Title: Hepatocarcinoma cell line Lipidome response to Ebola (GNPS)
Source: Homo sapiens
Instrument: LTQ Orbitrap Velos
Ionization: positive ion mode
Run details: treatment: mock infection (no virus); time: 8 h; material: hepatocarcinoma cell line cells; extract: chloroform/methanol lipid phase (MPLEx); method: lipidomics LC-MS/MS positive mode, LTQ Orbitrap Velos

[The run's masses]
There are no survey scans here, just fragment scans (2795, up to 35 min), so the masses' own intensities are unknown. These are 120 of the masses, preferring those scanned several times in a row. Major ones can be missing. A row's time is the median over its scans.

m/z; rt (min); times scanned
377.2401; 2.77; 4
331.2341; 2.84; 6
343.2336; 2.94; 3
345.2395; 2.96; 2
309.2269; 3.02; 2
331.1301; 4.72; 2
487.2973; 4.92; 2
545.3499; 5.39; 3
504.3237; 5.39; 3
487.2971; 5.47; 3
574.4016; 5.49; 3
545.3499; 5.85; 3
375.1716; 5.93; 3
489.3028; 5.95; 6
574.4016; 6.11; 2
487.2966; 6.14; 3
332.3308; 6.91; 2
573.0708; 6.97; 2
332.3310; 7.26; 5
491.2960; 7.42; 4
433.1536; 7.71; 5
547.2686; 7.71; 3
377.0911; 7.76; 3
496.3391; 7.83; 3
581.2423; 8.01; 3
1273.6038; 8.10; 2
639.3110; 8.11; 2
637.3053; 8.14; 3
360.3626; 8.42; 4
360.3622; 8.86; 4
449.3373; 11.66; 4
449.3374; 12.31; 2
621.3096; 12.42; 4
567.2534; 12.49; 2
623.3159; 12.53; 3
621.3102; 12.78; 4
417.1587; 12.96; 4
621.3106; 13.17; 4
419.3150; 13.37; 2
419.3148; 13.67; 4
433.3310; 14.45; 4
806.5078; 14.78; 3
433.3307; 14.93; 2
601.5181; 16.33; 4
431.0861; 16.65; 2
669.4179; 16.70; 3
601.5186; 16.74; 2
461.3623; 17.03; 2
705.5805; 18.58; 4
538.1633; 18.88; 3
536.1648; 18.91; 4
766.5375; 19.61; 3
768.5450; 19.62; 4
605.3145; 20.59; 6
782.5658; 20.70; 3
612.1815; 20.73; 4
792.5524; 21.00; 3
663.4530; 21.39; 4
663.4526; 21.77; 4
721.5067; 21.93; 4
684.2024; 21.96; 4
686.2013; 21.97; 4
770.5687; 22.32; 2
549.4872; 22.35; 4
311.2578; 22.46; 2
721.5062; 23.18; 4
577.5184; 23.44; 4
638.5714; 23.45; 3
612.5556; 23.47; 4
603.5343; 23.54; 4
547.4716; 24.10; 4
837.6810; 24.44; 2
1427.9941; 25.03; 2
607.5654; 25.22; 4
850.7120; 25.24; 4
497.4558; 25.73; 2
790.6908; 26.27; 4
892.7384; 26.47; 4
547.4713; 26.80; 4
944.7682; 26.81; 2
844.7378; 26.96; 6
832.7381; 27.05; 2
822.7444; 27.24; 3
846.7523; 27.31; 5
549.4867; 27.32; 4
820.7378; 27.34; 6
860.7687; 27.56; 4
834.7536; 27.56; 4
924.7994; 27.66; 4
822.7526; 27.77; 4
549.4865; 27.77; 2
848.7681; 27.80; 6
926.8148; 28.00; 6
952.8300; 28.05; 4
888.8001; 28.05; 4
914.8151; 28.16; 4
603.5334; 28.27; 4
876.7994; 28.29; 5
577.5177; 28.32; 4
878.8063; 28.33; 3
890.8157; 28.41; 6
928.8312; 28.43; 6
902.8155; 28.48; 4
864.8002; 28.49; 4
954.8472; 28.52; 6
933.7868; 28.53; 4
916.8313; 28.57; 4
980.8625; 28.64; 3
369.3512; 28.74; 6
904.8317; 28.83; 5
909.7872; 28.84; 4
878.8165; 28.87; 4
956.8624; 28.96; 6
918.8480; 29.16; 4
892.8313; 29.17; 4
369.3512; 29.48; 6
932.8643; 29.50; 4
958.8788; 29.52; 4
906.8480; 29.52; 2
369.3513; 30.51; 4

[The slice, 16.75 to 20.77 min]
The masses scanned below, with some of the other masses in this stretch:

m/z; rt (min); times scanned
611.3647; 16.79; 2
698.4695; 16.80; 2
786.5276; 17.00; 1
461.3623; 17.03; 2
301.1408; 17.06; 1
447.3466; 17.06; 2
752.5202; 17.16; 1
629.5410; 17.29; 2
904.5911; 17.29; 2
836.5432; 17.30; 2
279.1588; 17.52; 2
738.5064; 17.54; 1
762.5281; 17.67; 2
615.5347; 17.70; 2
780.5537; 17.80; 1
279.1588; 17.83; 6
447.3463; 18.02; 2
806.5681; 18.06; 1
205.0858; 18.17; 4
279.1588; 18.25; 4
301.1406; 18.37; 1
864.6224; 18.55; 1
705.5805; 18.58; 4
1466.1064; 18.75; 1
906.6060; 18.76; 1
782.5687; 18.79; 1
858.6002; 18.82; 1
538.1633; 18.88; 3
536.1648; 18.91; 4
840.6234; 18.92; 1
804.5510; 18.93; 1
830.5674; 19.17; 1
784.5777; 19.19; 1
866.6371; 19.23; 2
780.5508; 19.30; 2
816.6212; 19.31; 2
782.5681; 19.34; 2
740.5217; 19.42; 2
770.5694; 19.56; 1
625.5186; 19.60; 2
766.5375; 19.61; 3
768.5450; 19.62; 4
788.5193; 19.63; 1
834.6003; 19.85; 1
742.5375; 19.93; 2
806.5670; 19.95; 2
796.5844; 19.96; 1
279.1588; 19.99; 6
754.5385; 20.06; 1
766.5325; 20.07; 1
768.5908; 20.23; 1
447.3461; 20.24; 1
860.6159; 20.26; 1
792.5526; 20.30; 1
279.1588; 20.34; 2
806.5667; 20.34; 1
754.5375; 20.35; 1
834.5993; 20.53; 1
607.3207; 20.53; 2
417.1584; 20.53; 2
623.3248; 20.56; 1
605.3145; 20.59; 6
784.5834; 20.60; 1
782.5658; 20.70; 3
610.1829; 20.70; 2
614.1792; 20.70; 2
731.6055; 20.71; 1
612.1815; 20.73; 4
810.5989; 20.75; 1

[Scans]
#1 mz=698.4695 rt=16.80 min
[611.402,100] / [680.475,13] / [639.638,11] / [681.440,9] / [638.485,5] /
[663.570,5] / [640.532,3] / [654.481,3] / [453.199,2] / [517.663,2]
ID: No confident formula. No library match.

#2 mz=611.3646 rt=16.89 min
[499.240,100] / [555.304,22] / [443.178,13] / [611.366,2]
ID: Best ion formula, uncertain: C40H52O3P+. Likely class: Benzene and substituted derivatives.
Ranked candidates for C40H51O3P [M+H]+: CC(C)(C)c1ccc(OP(Oc2ccc(-c3ccccc3)cc2)Oc2ccc(C(C)(C)C)cc2C(C)(C)C)c(C(C)(C)C)c1 (in silico) 0.10 | not listed 0.90
Peak formulas, by exact mass: 443.178 C28H28O3P+ | 499.240 C32H36O3P+ | 555.304 C36H44O3P+ loss of C4H8 | 611.366 C40H52O3P+ precursor

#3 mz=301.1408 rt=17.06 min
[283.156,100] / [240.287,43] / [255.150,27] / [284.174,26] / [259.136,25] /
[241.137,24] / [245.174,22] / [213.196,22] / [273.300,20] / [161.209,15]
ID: Best ion formula, uncertain: C16H22NaO4+. Another ion of the same compound would help confirm this. Some main peaks are unassigned, so the spectrum may be mixed.

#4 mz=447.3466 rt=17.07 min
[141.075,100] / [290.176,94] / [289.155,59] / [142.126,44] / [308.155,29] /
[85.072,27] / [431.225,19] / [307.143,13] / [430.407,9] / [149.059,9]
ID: Best ion formula, uncertain: C28H47O4+. Some main peaks are unassigned, so the spectrum may be mixed.

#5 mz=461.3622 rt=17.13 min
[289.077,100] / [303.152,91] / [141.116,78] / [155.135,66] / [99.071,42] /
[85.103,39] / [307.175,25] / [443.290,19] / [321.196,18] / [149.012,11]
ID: Best ion formula, uncertain: C29H49O4+. A better scan would help confirm this. Some main peaks are unassigned, so the spectrum may be mixed.

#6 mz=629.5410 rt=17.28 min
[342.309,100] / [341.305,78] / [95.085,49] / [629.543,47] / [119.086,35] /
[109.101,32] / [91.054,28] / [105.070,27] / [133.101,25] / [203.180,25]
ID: Low-mass fragments fit 133.101 C10H13+, 119.086 C9H11+, 109.101 C8H13+, 105.070 C8H9+, 95.085 C7H11+, 91.054 C7H7+. Possible markers: 91.054 (benzyl or tropylium). No confident formula. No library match.

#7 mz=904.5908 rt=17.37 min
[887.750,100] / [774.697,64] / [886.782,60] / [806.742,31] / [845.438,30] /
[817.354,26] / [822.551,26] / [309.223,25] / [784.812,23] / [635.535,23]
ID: Best ion formula, uncertain: C47H87NO13P+. A better scan would help confirm this. Some main peaks are unassigned, so the spectrum may be mixed.

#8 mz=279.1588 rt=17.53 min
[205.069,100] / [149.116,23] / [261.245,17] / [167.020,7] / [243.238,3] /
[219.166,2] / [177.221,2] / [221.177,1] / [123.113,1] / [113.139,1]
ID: Ion formula C16H23O4+; adduct and structure open. A better scan would help confirm this. Some main peaks are unassigned, so the spectrum may be mixed.

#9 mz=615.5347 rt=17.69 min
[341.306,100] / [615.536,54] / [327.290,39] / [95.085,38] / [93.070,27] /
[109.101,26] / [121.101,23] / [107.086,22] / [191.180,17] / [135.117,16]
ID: Best ion formula, uncertain: C40H71O4+. Likely class: Glycerolipids.
Peak formulas, by exact mass: 93.070 C7H9+ | 95.085 C7H11+ | 107.086 C8H11+ | 109.101 C8H13+ | 121.101 C9H13+ | 135.117 C10H15+ | 191.180 C14H23+ | 327.290 C20H39O3+ | 341.306 C21H41O3+ | 615.536 C40H71O4+ precursor

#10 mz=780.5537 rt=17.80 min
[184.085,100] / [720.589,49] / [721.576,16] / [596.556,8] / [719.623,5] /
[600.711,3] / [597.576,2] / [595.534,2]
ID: Best ion formula, uncertain: C44H79NO8P+. A better scan would help confirm this.

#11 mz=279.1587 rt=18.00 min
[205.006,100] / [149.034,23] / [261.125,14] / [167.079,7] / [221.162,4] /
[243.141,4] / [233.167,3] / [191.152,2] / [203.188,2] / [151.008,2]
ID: Ion formula C16H23O4+; adduct and structure open. A better scan would help confirm this. Some main peaks are unassigned, so the spectrum may be mixed.

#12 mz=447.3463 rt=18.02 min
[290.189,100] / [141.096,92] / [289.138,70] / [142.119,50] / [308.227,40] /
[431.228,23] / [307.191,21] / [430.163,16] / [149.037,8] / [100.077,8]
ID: Best ion formula, uncertain: C28H47O4+. Some main peaks are unassigned, so the spectrum may be mixed.

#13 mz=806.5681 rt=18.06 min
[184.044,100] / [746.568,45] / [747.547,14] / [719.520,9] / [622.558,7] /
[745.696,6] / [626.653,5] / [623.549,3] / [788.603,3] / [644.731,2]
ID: Best ion formula, uncertain: C46H81NO8P+.
Peak formulas, by exact mass: 622.558 C42H72NO2+

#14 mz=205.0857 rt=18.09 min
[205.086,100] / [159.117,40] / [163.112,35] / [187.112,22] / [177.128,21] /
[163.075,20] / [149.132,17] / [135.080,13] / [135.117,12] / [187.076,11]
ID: Best ion formula, uncertain: C12H13O3+. This spectrum alone may not be enough to confirm it.

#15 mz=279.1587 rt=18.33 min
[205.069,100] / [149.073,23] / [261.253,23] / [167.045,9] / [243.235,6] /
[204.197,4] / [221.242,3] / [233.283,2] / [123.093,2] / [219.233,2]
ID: Ion formula C16H23O4+; adduct and structure open. A better scan would help confirm this. Some main peaks are unassigned, so the spectrum may be mixed.

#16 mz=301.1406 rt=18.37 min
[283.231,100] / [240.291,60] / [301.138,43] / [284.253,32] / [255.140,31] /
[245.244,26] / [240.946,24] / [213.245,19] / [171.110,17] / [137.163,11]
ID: Best ion formula, uncertain: C16H22NaO4+. Another ion of the same compound would help confirm this. Some main peaks are unassigned, so the spectrum may be mixed.

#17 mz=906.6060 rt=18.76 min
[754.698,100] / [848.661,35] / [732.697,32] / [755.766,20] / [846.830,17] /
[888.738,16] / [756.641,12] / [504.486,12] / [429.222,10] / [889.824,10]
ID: Best ion formula, uncertain: C47H89NO13P+. Some main peaks are unassigned, so the spectrum may be mixed.

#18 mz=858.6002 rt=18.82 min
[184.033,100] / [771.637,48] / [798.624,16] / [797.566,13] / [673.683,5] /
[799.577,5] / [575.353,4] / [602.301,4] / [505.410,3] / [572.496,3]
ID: Best ion formula, uncertain: C50H85NO8P+. A better scan would help confirm this.

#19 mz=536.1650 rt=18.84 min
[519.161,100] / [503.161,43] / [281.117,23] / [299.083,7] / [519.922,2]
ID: Reads as siloxane background ion. A better scan would help confirm this.

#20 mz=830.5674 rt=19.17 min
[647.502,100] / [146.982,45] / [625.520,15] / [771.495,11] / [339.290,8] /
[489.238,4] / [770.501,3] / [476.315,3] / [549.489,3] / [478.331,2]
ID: C46H82NNaO8P+; most likely C46H82NO8P as [M+Na]+. No structure assigned. Likely class: Glycerophospholipids.
Peak formulas, by exact mass: 146.982 C2H5NaO4P+ | 339.290 C21H39O3+ | 489.238 C25H39NaO6P+ | 625.520 C41H69O4+ | 771.495 C43H73NaO8P+ loss of C3H9N

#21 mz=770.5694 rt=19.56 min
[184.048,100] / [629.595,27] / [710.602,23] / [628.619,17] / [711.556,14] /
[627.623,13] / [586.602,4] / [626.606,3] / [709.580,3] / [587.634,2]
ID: Best ion formula, uncertain: C43H81NO8P+.

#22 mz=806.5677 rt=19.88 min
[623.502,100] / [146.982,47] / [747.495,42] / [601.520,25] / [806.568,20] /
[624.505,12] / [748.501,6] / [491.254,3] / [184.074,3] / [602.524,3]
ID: Best ion formula, uncertain: C44H82NNaO8P+. Likely class: Glycerophospholipids.
Peak formulas, by exact mass: 146.982 C2H5NaO4P+ | 601.520 C39H69O4+ | 747.495 C41H73NaO8P+ loss of C3H9N | 806.568 C44H82NNaO8P+ precursor

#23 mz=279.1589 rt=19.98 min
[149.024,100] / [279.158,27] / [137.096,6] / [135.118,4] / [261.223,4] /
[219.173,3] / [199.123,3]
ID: Tentatively Dibutyl phthalate, CCCCOC(=O)c1ccccc1C(=O)OCCCC or a related isomer (C16H22O4, [M+H]+). Likely class: Benzene and substituted derivatives.
Peak formulas, by exact mass: 137.096 C9H13O+ | 149.024 C8H5O3+ | 279.158 C16H23O4+ precursor

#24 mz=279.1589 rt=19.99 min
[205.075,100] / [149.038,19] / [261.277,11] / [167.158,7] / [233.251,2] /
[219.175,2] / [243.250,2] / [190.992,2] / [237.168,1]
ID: Ion formula C16H23O4+; adduct and structure open. A better scan would help confirm this. Some main peaks are unassigned, so the spectrum may be mixed.

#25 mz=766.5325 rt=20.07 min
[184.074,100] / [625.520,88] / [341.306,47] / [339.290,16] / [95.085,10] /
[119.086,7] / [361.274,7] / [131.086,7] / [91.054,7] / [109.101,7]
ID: Low-mass fragments fit 131.086 C10H11+, 119.086 C9H11+, 109.101 C8H13+, 95.085 C7H11+, 91.054 C7H7+. No confident formula. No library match.

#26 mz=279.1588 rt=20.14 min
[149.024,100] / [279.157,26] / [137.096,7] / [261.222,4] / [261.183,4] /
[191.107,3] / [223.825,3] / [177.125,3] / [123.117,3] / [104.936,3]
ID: Tentatively Dibutyl phthalate, CCCCOC(=O)c1ccccc1C(=O)OCCCC or a related isomer (C16H22O4, [M+H]+). Likely class: Benzene and substituted derivatives.
Peak formulas, by exact mass: 137.096 C9H13O+ | 149.024 C8H5O3+ | 279.157 C16H23O4+ precursor

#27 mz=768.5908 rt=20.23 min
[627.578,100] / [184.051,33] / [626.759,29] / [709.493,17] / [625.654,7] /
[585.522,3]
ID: Best ion formula, uncertain: C44H83NO7P+. A better scan would help confirm this.

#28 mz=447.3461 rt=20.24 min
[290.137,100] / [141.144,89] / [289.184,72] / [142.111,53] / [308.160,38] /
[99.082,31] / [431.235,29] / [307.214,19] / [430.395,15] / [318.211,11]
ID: Best ion formula, uncertain: C28H47O4+. Some main peaks are unassigned, so the spectrum may be mixed.

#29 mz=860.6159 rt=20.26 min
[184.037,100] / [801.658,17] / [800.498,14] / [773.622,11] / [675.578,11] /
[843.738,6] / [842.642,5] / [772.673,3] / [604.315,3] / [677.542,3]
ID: A weak lead: PC 42:7, C50H86NO8P, [M+H]+.
Peak formulas, by exact mass: 184.037 C4H11NO5P+ | 773.622 C48H86O5P+ loss of C2HNO3

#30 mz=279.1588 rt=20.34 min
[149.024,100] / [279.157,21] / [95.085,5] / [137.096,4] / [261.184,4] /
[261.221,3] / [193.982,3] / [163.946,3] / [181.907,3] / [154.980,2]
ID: Tentatively Dibutyl phthalate, CCCCOC(=O)c1ccccc1C(=O)OCCCC or a related isomer (C16H22O4, [M+H]+). Likely class: Benzene and substituted derivatives.
Peak formulas, by exact mass: 95.085 C7H11+ | 137.096 C9H13O+ | 149.024 C8H5O3+ | 279.157 C16H23O4+ precursor

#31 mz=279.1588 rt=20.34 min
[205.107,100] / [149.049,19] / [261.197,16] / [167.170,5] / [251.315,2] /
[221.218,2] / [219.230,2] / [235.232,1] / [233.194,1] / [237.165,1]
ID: Ion formula C16H23O4+; adduct and structure open. A better scan would help confirm this. Some main peaks are unassigned, so the spectrum may be mixed.

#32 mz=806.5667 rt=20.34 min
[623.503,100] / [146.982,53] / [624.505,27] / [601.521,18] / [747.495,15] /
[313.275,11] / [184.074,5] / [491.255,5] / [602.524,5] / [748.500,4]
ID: Best ion formula, uncertain: C44H82NNaO8P+. Likely class: Glycerophospholipids.
Peak formulas, by exact mass: 146.982 C2H5NaO4P+ | 313.275 C19H37O3+ | 491.255 C25H41NaO6P+ | 601.521 C39H69O4+ | 747.495 C41H73NaO8P+ loss of C3H9N

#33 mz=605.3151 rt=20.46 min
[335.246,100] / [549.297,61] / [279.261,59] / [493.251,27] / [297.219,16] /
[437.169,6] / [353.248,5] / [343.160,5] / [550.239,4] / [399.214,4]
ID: Ion formula C33H51O6P2+; adduct and structure open. A better scan would help confirm this.

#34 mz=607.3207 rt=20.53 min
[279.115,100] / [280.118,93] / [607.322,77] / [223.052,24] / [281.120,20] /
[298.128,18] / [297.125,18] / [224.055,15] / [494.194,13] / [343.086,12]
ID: Best ion formula, uncertain: C33H51O6P2+. What was isolated is the M+2 isotope of that ion.

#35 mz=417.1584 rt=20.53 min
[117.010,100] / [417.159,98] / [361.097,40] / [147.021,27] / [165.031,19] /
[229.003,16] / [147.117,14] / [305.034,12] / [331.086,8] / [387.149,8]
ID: [M+H]+ of C19H30O6P2; best candidate, uncertain: CC(C)(C)c1ccc(OP2OCC3(COP(O)OC3)CO2)c(C(C)(C)C)c1.
Ranked candidates for C19H30O6P2 [M+H]+: CC(C)(C)c1ccc(OP2OCC3(COP(O)OC3)CO2)c(C(C)(C)C)c1 0.57 | CC(C)(C)c1cccc(C(C)(C)C)c1OP1OCC2(COP(O)OC2)CO1 (in silico) 0.03 | not listed 0.40
Peak formulas, by exact mass: 147.021 C5H8O3P+ | 147.117 C11H15+ | 229.003 C5H11O6P2+ | 305.034 C11H15O6P2+ | 331.086 C14H21O5P2+ loss of C5H10O | 361.097 C15H23O6P2+ loss of C4H8 | 387.149 C18H29O5P2+ loss of CH2O | 417.159 C19H31O6P2+ precursor

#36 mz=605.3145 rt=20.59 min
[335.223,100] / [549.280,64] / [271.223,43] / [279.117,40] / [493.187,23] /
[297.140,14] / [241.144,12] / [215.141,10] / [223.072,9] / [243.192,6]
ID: Ion formula C33H51O6P2+; adduct and structure open. A better scan would help confirm this.

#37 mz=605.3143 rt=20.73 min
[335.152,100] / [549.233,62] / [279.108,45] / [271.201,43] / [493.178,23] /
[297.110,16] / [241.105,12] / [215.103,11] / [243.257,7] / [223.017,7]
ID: Ion formula C33H51O6P2+; adduct and structure open. A better scan would help confirm this.

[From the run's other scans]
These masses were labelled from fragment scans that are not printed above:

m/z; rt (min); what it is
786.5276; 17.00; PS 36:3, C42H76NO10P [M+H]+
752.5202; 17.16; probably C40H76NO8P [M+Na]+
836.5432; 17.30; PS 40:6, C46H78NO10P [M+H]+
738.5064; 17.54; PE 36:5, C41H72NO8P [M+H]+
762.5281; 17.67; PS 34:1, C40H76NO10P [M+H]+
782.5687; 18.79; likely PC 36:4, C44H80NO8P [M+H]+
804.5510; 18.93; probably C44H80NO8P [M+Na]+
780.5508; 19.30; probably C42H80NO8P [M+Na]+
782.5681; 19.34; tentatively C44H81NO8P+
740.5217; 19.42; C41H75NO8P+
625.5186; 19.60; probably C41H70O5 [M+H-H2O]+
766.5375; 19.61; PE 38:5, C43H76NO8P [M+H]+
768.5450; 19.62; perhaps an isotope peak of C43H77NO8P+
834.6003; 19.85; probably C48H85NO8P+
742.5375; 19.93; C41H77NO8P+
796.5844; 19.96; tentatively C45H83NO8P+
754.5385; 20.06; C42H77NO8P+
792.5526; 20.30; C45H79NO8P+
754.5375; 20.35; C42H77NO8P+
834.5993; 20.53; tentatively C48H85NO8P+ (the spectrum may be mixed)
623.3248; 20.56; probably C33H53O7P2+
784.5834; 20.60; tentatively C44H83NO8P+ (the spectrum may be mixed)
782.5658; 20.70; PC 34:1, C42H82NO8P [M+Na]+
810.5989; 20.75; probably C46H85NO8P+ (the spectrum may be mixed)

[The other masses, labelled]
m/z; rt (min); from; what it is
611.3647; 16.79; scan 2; tentatively C40H52O3P+
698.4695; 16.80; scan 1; unknown
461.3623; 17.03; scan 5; tentatively C29H49O4+ (the spectrum may be mixed)
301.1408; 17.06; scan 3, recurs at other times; tentatively C16H22NaO4+ (the spectrum may be mixed) (perhaps background, or a peak's tail)
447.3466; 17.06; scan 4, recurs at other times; tentatively C28H47O4+ (the spectrum may be mixed) (perhaps background, or a peak's tail)
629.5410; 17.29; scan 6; unknown
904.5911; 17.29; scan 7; tentatively C47H87NO13P+ (the spectrum may be mixed)
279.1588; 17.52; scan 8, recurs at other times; probably C16H23O4+ (the spectrum may be mixed) (perhaps background, or a peak's tail)
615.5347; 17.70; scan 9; tentatively C40H71O4+
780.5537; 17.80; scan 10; tentatively C44H79NO8P+
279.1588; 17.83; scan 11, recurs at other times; probably C16H23O4+ (the spectrum may be mixed) (perhaps background, or a peak's tail)
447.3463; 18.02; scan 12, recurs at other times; tentatively C28H47O4+ (the spectrum may be mixed) (perhaps background, or a peak's tail)
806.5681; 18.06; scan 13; tentatively C46H81NO8P+
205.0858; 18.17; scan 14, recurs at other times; tentatively C12H13O3+ (perhaps background, or a peak's tail)
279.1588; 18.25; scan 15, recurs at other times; probably C16H23O4+ (the spectrum may be mixed) (perhaps background, or a peak's tail)
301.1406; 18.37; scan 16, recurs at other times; tentatively C16H22NaO4+ (the spectrum may be mixed) (perhaps background, or a peak's tail)
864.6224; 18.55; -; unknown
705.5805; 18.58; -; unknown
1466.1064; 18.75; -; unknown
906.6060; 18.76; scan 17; tentatively C47H89NO13P+ (the spectrum may be mixed)
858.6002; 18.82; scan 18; tentatively C50H85NO8P+
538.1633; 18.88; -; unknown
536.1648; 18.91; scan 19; probably a siloxane background ion
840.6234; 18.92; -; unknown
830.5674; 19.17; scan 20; probably C46H82NO8P [M+Na]+
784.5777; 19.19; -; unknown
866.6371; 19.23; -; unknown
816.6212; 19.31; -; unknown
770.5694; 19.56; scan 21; tentatively C43H81NO8P+
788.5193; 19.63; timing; probably [M+Na]+ of the molecule that gives 766.5375 (PE 38:5)
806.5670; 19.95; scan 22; tentatively C44H82NNaO8P+
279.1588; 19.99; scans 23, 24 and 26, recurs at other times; tentatively Dibutyl phthalate or an isomer, C16H22O4 [M+H]+, usually a lab contaminant (perhaps background, or a peak's tail)
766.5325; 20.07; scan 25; unknown
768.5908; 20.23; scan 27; tentatively C44H83NO7P+
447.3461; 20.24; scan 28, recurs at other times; tentatively C28H47O4+ (the spectrum may be mixed) (perhaps background, or a peak's tail)
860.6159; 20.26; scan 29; tentatively PC 42:7, C50H86NO8P [M+H]+
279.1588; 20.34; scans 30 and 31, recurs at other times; tentatively Dibutyl phthalate or an isomer, C16H22O4 [M+H]+, usually a lab contaminant (perhaps background, or a peak's tail)
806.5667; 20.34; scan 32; tentatively C44H82NNaO8P+
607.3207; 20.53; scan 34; perhaps an isotope peak of C33H51O6P2+
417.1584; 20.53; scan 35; tentatively CC(C)(C)c1ccc(OP2OCC3(COP(O)OC3)CO2)c(C(C)(C)C)c1, C19H30O6P2 [M+H]+, usually a lab contaminant
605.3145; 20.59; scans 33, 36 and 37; probably C33H51O6P2+
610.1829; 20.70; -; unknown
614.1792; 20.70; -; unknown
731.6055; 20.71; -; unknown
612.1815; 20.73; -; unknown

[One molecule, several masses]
- At 19.61 min, 2 masses probably come from one molecule, PE 38:5 (C43H76NO8P): 766.5375 [M+H]+ and 788.5193 [M+Na]+.